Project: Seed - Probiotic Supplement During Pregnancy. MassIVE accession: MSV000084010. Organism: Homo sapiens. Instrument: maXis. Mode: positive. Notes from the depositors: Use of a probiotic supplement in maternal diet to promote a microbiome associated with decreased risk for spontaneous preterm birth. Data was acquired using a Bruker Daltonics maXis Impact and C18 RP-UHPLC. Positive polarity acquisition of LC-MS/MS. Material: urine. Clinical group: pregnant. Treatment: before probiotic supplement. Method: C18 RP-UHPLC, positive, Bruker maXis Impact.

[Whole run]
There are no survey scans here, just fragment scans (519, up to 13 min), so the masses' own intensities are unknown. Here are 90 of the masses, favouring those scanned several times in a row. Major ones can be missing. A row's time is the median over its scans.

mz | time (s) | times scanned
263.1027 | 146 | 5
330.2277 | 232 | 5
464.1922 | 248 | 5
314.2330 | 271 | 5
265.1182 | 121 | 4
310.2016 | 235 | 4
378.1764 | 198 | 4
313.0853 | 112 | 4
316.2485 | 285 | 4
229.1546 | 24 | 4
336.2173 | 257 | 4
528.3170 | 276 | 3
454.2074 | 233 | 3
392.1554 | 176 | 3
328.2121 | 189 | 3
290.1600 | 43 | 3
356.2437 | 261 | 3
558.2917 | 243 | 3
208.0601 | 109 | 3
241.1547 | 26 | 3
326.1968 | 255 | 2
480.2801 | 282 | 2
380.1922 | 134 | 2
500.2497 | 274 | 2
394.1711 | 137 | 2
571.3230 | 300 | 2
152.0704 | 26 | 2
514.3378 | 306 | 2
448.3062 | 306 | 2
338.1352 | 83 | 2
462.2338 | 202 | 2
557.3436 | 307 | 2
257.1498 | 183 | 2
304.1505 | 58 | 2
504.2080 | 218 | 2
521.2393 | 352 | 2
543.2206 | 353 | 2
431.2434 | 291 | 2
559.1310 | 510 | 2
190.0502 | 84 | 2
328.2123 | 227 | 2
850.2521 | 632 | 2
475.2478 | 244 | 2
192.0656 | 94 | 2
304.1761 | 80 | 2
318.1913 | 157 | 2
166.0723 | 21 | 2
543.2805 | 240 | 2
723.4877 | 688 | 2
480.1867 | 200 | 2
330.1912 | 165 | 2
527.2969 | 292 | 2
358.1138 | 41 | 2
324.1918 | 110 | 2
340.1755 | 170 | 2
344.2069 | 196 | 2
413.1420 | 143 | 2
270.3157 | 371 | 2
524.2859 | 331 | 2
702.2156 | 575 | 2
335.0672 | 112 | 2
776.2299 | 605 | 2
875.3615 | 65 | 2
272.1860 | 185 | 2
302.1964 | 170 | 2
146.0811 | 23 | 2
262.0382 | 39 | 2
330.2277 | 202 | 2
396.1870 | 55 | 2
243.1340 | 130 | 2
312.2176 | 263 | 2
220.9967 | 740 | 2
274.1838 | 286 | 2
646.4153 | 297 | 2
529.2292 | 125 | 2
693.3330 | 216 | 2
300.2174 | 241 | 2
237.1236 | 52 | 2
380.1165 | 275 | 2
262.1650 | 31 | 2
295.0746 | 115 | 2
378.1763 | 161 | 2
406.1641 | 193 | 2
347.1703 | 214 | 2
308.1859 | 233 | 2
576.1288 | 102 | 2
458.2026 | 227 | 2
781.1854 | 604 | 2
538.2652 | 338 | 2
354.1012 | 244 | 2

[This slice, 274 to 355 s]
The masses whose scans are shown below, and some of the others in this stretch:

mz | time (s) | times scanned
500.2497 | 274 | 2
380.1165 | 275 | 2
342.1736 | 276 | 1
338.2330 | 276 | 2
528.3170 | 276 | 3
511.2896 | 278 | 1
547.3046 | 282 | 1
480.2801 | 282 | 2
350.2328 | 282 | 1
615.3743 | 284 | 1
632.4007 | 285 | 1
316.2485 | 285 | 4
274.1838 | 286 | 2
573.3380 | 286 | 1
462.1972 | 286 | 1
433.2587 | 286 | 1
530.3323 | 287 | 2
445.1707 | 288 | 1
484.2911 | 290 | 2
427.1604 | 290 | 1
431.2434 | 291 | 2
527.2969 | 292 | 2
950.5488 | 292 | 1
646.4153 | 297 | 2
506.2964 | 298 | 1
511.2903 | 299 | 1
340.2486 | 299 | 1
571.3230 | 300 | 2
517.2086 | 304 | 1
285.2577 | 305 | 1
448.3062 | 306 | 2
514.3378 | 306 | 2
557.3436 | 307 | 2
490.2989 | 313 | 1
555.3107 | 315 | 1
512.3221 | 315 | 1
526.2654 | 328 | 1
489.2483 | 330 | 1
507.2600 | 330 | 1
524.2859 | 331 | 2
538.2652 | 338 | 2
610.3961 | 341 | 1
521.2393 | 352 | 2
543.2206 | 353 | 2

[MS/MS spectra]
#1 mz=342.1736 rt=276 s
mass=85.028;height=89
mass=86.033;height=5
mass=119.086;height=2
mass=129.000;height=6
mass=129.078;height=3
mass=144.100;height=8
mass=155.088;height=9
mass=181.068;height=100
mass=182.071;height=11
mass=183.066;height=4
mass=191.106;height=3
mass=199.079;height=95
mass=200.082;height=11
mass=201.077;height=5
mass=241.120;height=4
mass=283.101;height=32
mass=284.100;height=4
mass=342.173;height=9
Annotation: Losses from the precursor: C3H9N to 283.101. By mass alone: 85.028 C4H5O2+. Formula candidates: C17H28NO4S+ 0.42. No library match.

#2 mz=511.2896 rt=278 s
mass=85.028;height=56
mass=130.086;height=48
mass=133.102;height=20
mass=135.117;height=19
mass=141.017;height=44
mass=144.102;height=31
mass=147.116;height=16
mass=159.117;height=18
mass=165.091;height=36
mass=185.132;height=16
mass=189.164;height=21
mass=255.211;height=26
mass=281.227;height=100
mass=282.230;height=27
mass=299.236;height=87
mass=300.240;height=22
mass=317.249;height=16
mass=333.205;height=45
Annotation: Best ion formula, uncertain: C27H43O9+. Confidence 0.50.
Peak formulas, by exact mass:
  85.028 C4H5O2+
  133.102 C10H13+
  135.117 C10H15+
  147.116 C11H15+
  159.117 C12H15+
  165.091 C10H13O2+
  185.132 C14H17+
  189.164 C14H21+
  255.211 C19H27+
  281.227 C21H29+
  299.236 C21H31O+
  333.205 C20H29O4+

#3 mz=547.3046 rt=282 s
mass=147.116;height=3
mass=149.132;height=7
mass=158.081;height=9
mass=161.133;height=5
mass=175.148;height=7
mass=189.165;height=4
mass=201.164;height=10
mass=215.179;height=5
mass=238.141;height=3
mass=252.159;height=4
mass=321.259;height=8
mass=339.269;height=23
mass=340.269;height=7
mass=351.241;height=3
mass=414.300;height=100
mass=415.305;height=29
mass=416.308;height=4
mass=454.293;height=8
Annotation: Ion formula C26H47N2O8S+; adduct and structure open.

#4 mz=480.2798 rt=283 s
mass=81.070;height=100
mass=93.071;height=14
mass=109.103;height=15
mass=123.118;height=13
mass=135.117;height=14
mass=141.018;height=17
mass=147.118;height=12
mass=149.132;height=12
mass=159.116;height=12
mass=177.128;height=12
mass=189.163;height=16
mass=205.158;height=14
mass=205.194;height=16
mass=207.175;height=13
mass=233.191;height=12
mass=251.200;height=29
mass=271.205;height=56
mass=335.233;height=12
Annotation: Best ion formula, uncertain: C22H42NO10+. This scan alone may not settle the call. Confidence 0.68.
Peak formulas, by exact mass:
  81.070 C6H9+
  135.117 C10H15+
  141.018 C6H5O4+
  149.132 C11H17+
  159.116 C12H15+
  177.128 C12H17O+
  189.163 C14H21+
  205.158 C14H21O+
  251.200 C16H27O2+
  271.205 C19H27O+

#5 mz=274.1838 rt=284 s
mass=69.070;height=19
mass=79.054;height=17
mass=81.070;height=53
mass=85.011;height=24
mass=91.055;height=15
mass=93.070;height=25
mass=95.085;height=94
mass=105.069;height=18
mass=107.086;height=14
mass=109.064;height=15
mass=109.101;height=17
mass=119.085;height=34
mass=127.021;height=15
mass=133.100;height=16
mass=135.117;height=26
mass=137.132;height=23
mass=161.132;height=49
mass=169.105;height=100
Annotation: Best ion formula, uncertain: C14H28NO2S+. Confidence 0.76.
Peak formulas, by exact mass:
  69.070 C5H9+
  79.054 C6H7+
  81.070 C6H9+
  85.011 C4H5S+
  91.055 C7H7+
  93.070 C7H9+
  95.085 C7H11+
  105.069 C8H9+
  107.086 C8H11+
  109.064 C7H9O+
  109.101 C8H13+
  119.085 C9H11+
  127.021 C6H7OS+
  133.100 C10H13+
  135.117 C10H15+
  137.132 C10H17+
  161.132 C12H17+
  169.105 C10H17S+

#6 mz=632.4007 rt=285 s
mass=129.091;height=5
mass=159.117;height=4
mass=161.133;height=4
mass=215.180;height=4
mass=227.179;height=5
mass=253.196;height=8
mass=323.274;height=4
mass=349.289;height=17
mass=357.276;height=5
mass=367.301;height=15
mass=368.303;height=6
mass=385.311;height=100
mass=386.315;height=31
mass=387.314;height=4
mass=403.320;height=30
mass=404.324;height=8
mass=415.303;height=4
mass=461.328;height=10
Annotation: Ion C32H58NO11+, likely [M+NH4]+ of C32H54O11; structure open. Some main peaks are unassigned, so the spectrum may be mixed.

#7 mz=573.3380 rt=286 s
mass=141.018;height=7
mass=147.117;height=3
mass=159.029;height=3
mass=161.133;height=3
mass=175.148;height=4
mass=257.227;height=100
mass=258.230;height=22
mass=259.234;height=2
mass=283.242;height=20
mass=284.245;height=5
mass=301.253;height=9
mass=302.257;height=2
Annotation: By mass alone: 141.018 C6H5O4+. Formula candidates: C28H49N2O10+ 0.49. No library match.

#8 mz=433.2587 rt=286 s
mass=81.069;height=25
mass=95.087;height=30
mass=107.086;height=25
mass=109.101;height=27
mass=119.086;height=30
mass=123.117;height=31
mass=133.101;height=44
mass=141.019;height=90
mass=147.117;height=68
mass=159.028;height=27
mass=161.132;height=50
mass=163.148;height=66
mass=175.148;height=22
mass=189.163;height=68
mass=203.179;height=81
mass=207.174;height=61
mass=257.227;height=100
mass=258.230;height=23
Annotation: Best ion formula, uncertain: C25H37O6+. Confidence 0.78.
Peak formulas, by exact mass:
  81.069 C6H9+
  107.086 C8H11+
  109.101 C8H13+
  119.086 C9H11+
  123.117 C9H15+
  133.101 C10H13+
  141.019 C6H5O4+
  147.117 C11H15+
  159.028 C6H7O5+
  161.132 C12H17+
  163.148 C12H19+
  175.148 C13H19+
  189.163 C14H21+
  203.179 C15H23+
  207.174 C14H23O+
  257.227 C19H29+
Possible structures (probability):
  CC12C=CCC1C1CCC3CC(OC4OC(C(=O)O)C(O)C(O)C4O)CCC3(C)C1CC2 as [M+H-H2O]+ 0.09
  Androstanediol glucuronide, CC12CCC3C(CCC4CC(OC5OC(C(=O)O)C(O)C(O)C5O)CCC43C)C1CCC2O as [M+H-2H2O]+ 0.09
  3alpha-hydroxy-5alpha-androstane 17-O-(beta-glucuronate), CC12CCC(O)CC1CCC1C2CCC2(C)C(OC3OC(C(=O)O)C(O)C(O)C3O)CCC12 as [M+H-2H2O]+ 0.05
  other 0.77

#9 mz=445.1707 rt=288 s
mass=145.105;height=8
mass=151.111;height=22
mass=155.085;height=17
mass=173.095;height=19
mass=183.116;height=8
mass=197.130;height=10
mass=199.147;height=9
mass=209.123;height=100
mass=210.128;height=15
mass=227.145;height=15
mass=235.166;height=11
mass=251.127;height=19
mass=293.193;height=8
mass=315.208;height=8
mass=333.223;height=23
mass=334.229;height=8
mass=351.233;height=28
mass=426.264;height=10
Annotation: Ion formula C20H29O11+; adduct and structure open. This scan alone may not settle the call. Some main peaks are unassigned, so the spectrum may be mixed.

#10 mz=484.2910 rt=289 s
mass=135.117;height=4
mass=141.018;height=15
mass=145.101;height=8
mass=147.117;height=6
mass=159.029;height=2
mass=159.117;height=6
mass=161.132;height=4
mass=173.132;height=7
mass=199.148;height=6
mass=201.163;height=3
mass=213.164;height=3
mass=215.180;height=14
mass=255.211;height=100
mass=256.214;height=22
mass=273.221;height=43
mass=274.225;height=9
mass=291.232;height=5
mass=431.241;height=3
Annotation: [M+NH4]+ of C25H38O8; probably Androsterone glucuronide, CC12CCC3C(CCC4CC(OC5OC(C(=O)O)C(O)C(O)C5O)CCC43C)C1CCC2=O or a near isomer. Confidence 0.75. Likely class: Steroids and steroid derivatives.
Peak formulas, by exact mass:
  141.018 C6H5O4+
  145.101 C11H13+
  147.117 C11H15+
  159.117 C12H15+
  161.132 C12H17+
  173.132 C13H17+
  199.148 C15H19+
  215.180 C16H23+
  255.211 C19H27+
  273.221 C19H29O+
  291.232 C19H31O2+

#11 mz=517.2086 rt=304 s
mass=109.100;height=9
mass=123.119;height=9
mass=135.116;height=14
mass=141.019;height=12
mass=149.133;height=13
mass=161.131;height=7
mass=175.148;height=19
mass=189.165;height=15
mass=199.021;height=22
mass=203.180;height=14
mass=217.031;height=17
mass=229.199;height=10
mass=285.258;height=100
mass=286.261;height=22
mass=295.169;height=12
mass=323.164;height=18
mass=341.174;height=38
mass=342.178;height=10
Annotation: By mass alone: 135.116 C10H15+. Formula: undetermined. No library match.

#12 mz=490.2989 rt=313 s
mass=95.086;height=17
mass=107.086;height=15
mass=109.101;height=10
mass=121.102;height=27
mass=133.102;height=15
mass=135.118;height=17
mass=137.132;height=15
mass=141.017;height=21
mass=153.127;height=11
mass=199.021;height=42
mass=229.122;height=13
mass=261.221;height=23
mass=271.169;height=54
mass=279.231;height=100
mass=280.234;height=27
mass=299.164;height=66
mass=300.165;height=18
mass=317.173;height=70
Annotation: Best ion formula, uncertain: C28H44NO4S+. Confidence 0.84.
Peak formulas, by exact mass:
  95.086 C7H11+
  107.086 C8H11+
  109.101 C8H13+
  121.102 C9H13+
  137.132 C10H17+
  153.127 C10H17O+
  199.021 C12H7OS+
  229.122 C15H17O2+
  261.221 C18H29O+
  271.169 C18H23O2+
  279.231 C18H31O2+
  299.164 C19H23O3+

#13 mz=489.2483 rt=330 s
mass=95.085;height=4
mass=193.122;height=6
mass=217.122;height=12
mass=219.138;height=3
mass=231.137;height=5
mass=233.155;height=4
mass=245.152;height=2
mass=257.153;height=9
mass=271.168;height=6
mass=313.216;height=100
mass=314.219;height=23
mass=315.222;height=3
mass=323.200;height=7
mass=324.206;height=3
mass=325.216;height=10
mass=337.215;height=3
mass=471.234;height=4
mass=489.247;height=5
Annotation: Best ion formula, uncertain: C27H37O8+. Confidence 0.77.
Peak formulas, by exact mass:
  95.085 C7H11+
  193.122 C12H17O2+
  217.122 C14H17O2+
  231.137 C15H19O2+
  257.153 C17H21O2+
  271.168 C18H23O2+
  313.216 C21H29O2+
  323.200 C22H27O2+
  325.216 C22H29O2+
  489.247 precursor

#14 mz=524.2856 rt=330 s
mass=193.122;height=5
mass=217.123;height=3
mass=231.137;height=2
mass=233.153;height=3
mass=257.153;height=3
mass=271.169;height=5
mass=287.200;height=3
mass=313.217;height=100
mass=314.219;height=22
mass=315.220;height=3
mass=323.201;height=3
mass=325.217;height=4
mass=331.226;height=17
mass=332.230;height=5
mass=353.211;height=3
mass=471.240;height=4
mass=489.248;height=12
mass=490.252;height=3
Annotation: Ion C27H42NO9+, likely [M+NH4]+ of C27H38O9; structure open. Confidence 0.76.
Peak formulas, by exact mass:
  193.122 C12H17O2+
  271.169 C18H23O2+
  313.217 C21H29O2+
  325.217 C22H29O2+
  331.226 C21H31O3+
  489.248 C27H37O8+

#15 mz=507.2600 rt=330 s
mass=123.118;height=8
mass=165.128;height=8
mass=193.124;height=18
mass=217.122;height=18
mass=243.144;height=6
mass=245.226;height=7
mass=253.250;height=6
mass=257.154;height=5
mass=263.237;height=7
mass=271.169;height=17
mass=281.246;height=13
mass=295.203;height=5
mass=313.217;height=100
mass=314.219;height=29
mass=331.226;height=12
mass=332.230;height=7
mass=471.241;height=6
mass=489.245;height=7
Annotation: Elutes with scan 14, and the two masses fit one molecule, C27H38O9, as [M+NH4]+ there and [M+H]+ here. The ion is then C27H39O9+.
Peak formulas, by exact mass:
  217.122 C14H17O2+
  245.226 C18H29+
  257.154 C17H21O2+
  263.237 C18H31O+
  271.169 C18H23O2+
  313.217 C21H29O2+
  331.226 C21H31O3+

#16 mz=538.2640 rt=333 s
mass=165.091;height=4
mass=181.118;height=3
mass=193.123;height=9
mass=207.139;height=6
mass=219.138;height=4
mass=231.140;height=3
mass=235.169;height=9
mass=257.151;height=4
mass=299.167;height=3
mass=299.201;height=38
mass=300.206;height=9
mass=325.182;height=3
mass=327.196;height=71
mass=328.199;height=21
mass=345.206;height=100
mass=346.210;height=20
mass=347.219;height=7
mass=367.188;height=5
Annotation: Best ion formula, uncertain: C27H40NO10+. Confidence 0.66.
Peak formulas, by exact mass:
  207.139 C13H19O2+
  235.169 C15H23O2+
  299.201 C20H27O2+
  345.206 C21H29O4+
Possible structures for C27H36O10 [M+NH4]+ (probability):
  CCCCCc1cc(O)c2c(c1)OC(C)(C)C1CCC(C(=O)OC3OC(C(=O)O)C(O)C(O)C3O)=CC21 0.43
  CCCCCc1cc(OC2OC(C(=O)O)C(O)C(O)C2O)c2c(c1)OC(C)(C)C1CCC(C(=O)O)=CC21 0.04
  other 0.53

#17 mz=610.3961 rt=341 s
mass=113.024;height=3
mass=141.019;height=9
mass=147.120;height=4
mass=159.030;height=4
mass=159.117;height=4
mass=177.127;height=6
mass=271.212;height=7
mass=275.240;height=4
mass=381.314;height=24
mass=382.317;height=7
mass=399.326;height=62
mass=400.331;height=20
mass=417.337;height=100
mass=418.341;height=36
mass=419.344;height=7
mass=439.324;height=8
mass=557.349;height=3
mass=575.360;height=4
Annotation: Best ion formula, uncertain: C33H56NO9+. Confidence 0.76.
Peak formulas, by exact mass:
  141.019 C6H5O4+
  159.117 C12H15+
  177.127 C12H17O+
  381.314 C27H41O+
  399.326 C27H43O2+
  417.337 C30H43N+•

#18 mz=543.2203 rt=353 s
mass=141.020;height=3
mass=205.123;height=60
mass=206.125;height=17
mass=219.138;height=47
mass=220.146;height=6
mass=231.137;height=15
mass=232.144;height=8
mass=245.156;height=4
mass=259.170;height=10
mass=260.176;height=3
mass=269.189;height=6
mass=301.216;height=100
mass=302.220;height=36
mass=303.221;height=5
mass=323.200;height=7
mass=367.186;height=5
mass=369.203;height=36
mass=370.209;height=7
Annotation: Ion C27H36NaO10+, likely [M+Na]+ of C27H36O10; structure open. Another ion of the same compound would help confirm this. Confidence 0.88.
Peak formulas, by exact mass:
  205.123 C13H17O2+
  219.138 C14H19O2+
  231.137 C15H19O2+
  259.170 C17H23O2+
  269.189 C19H25O+
  301.216 C20H29O2+
  323.200 C22H27O2+
  367.186 C21H28NaO4+
  369.203 C21H30NaO4+

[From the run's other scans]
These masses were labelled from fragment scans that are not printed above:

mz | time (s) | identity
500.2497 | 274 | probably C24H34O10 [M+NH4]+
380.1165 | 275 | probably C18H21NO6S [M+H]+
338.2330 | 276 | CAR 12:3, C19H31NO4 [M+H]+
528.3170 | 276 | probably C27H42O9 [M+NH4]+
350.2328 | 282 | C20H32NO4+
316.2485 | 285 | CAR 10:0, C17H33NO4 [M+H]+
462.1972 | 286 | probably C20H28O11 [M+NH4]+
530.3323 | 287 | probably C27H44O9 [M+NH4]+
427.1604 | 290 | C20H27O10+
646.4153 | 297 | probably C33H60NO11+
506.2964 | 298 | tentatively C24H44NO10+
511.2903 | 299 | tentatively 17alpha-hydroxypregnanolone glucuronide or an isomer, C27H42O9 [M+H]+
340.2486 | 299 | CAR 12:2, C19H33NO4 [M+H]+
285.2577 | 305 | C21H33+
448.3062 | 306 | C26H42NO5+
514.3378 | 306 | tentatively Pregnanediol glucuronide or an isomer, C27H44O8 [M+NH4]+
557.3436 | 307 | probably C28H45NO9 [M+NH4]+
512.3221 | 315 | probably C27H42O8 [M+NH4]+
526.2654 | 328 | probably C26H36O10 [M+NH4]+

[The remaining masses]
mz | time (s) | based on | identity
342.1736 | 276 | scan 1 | unknown
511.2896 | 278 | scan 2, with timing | probably [M+H]+ of the molecule that gives 528.3170 (C27H42O9)
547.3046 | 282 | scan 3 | probably C26H47N2O8S+
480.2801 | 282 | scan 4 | tentatively C22H42NO10+
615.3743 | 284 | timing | probably [M+H]+ of the molecule that gives 632.4007 (C32H54O11)
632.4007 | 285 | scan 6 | probably C32H54O11 [M+NH4]+ (the spectrum may be mixed)
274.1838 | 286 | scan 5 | tentatively C14H28NO2S+
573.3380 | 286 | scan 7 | unknown
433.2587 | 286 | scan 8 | tentatively C25H37O6+
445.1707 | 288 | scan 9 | probably C20H29O11+ (the spectrum may be mixed)
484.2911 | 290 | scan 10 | likely Androsterone glucuronide or an isomer, C25H38O8 [M+NH4]+
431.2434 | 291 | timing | probably [M+H-2H2O]+ of the molecule that gives 484.2911 (likely Androsterone glucuronide or an isomer)
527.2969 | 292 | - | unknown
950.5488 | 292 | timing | probably [2M+NH4]+ of the molecule that gives 484.2911 (likely Androsterone glucuronide or an isomer)
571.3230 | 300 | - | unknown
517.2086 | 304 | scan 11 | unknown
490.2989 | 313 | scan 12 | tentatively C28H44NO4S+
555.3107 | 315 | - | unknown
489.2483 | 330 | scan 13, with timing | probably [M+H-H2O]+ of the molecule that gives 524.2859 (C27H38O9)
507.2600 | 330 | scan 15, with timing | probably [M+H]+ of the molecule that gives 524.2859 (C27H38O9)
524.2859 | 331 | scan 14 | probably C27H38O9 [M+NH4]+
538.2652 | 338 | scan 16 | tentatively C27H40NO10+
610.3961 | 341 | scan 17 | tentatively C33H56NO9+
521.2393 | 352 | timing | probably [M+H]+ of the molecule that gives 543.2206 (C27H36O10)
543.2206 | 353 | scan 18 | probably C27H36O10 [M+Na]+

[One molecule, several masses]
- At 276 s, 2 masses probably come from one molecule, C27H42O9: 528.3170 [M+NH4]+ and 511.2896 [M+H]+.
- At 285 s, 2 masses probably come from one molecule, C32H54O11: 632.4007 [M+NH4]+ and 615.3743 [M+H]+.
- At 290 s, 3 masses probably come from one molecule, likely Androsterone glucuronide or an isomer (C25H38O8): 484.2911 [M+NH4]+, 431.2434 [M+H-2H2O]+ and 950.5488 [2M+NH4]+.
- At 331 s, 3 masses probably come from one molecule, C27H38O9: 524.2859 [M+NH4]+, 507.2600 [M+H]+ and 489.2483 [M+H-H2O]+.
- At 353 s, 2 masses probably come from one molecule, C27H36O10: 543.2206 [M+Na]+ and 521.2393 [M+H]+.